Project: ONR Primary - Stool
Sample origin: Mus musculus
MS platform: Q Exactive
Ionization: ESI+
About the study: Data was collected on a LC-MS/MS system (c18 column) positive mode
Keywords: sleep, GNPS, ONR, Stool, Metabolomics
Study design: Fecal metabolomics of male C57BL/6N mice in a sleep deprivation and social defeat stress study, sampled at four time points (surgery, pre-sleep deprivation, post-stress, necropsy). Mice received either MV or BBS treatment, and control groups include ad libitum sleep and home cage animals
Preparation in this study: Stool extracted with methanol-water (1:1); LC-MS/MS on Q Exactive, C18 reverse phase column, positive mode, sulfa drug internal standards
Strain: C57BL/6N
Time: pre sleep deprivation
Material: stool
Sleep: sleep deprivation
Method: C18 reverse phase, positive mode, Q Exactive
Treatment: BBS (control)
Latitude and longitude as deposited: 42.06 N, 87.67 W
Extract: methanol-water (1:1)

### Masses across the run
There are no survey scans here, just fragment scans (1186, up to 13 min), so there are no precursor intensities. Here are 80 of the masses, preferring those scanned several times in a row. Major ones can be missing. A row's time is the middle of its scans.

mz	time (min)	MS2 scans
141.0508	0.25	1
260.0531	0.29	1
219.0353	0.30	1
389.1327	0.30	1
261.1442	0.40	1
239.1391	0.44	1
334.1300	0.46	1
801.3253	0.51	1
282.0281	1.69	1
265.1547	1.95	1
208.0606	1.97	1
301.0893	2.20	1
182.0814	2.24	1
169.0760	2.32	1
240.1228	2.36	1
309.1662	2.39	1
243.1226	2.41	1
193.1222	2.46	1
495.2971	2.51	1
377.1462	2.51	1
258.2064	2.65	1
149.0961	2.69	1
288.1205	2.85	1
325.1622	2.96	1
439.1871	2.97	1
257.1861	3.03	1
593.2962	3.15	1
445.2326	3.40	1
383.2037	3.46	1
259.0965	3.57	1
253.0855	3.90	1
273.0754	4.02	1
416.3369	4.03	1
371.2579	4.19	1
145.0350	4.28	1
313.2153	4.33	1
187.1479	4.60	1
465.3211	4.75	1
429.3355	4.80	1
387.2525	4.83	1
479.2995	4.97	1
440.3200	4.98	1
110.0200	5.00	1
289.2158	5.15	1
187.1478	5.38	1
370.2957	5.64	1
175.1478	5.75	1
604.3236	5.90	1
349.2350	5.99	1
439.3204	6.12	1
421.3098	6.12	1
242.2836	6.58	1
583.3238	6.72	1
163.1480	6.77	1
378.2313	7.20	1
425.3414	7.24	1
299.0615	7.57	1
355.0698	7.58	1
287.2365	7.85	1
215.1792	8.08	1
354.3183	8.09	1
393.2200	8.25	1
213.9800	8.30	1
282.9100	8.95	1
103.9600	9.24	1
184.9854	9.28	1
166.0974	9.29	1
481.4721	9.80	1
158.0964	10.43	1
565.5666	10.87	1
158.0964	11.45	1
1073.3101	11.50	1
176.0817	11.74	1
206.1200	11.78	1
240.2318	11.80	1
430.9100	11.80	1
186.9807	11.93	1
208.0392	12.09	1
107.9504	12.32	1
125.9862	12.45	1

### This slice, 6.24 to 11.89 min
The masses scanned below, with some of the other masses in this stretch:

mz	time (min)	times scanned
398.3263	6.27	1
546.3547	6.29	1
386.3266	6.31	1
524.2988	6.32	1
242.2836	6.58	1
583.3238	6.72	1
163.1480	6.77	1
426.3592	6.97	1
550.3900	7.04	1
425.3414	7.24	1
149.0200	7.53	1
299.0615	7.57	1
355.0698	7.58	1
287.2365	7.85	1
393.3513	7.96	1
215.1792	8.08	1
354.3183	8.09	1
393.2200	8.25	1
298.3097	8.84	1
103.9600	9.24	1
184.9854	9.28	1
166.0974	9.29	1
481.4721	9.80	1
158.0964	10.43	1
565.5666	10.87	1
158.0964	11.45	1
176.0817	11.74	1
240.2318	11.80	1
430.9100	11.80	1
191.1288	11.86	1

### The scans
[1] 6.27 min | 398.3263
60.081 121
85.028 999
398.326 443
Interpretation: Lipid: CAR 16:1 (C23H43NO4, [M+H]+).
Assigned peaks:
  60.081 C3H10N+
  85.028 C4H5O2+
  398.326 C23H44NO4+ (precursor)

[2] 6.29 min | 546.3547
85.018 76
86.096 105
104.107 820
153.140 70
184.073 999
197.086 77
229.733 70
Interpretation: [M+H]+ of LPC 20:3, C28H52NO7P (rule-based lipid annotation). Double-bond position and branching are not determined.
Assigned peaks:
  86.096 C5H12N+
  104.107 C5H14NO+
  184.073 C5H15NO4P+

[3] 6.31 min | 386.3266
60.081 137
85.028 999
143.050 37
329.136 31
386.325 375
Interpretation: Ion formula C22H44NO4+; adduct and structure open. Confidence 0.93. Class: Fatty Acyls.
Assigned peaks:
  60.081 C3H10N+
  85.028 C4H5O2+
  386.325 C22H44NO4+ (precursor)

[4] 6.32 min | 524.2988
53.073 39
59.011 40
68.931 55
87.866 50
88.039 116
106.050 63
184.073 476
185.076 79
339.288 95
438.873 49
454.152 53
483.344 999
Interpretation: Tentative composition C24H47NO9P+. This scan alone may not settle the call. Much of the strong signal is not assigned to this ion.

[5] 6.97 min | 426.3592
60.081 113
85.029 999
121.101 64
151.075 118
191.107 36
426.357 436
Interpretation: Ion formula C25H48NO4+; adduct and structure open. Confidence 1.00. Class: Fatty Acyls.
Assigned peaks:
  60.081 C3H10N+
  85.029 C4H5O2+
  121.101 C9H13+
  151.075 C9H11O2+
  426.357 C25H48NO4+ (precursor)

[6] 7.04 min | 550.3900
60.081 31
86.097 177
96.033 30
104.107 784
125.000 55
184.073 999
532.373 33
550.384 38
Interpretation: By mass alone: 104.107 C5H14NO+, 86.097 C5H12N+. Possible markers: 104.107 (choline).

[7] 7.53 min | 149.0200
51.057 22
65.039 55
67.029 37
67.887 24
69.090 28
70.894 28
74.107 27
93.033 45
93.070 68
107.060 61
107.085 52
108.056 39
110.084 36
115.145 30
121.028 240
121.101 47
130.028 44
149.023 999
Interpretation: By mass alone: 93.033 C6H5O+, 65.039 C5H5+.

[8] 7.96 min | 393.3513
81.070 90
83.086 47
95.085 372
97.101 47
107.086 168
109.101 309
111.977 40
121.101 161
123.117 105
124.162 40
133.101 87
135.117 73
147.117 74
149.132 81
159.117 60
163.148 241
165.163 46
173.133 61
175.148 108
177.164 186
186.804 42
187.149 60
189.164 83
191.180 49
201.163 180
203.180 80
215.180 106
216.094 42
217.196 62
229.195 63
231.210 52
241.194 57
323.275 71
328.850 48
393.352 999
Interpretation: Ion formula C29H45+; adduct and structure open. Confidence 1.00.
Assigned peaks:
  81.070 C6H9+
  83.086 C6H11+
  95.085 C7H11+
  97.101 C7H13+
  107.086 C8H11+
  109.101 C8H13+
  121.101 C9H13+
  123.117 C9H15+
  133.101 C10H13+
  135.117 C10H15+
  147.117 C11H15+
  149.132 C11H17+
  159.117 C12H15+
  163.148 C12H19+
  173.133 C13H17+
  175.148 C13H19+
  177.164 C13H21+
  189.164 C14H21+
  191.180 C14H23+
  201.163 C15H21+
  203.180 C15H23+
  215.180 C16H23+
  229.195 C17H25+
  231.210 C17H27+
  241.194 C18H25+
  323.275 C24H35+
  393.352 C29H45+ (precursor)

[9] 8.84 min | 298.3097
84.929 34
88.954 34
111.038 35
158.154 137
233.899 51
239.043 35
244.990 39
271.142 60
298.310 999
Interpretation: Ion formula C19H40NO+; adduct and structure open.

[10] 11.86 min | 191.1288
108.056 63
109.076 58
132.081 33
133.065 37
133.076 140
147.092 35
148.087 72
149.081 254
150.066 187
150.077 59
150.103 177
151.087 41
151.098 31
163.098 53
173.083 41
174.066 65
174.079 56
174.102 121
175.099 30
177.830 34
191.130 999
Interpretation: Ion formula C10H15N4+; adduct and structure open.

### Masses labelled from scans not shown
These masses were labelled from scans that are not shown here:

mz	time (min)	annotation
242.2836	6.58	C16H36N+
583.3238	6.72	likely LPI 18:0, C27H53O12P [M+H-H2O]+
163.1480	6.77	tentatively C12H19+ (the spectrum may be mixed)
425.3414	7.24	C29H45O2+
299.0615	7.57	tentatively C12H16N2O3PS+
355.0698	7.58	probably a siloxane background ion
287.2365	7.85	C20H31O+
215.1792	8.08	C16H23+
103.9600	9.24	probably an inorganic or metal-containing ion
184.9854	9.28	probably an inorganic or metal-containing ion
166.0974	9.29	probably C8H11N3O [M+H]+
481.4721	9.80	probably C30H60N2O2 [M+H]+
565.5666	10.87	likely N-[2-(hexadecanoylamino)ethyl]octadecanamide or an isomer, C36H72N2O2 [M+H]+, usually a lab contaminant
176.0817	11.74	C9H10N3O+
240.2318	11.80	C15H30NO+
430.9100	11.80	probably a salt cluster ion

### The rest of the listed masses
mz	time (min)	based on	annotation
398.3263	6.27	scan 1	CAR 16:1, C23H43NO4 [M+H]+
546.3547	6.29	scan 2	LPC 20:3, C28H52NO7P [M+H]+
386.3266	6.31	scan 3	C22H44NO4+
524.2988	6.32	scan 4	tentatively C24H47NO9P+ (the spectrum may be mixed)
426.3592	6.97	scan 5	C25H48NO4+
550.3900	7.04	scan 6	unassigned
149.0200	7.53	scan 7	unassigned
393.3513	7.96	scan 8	C29H45+
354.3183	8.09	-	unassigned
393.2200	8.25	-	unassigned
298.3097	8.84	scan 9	probably C19H40NO+
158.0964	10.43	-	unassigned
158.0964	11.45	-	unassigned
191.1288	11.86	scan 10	probably C10H15N4+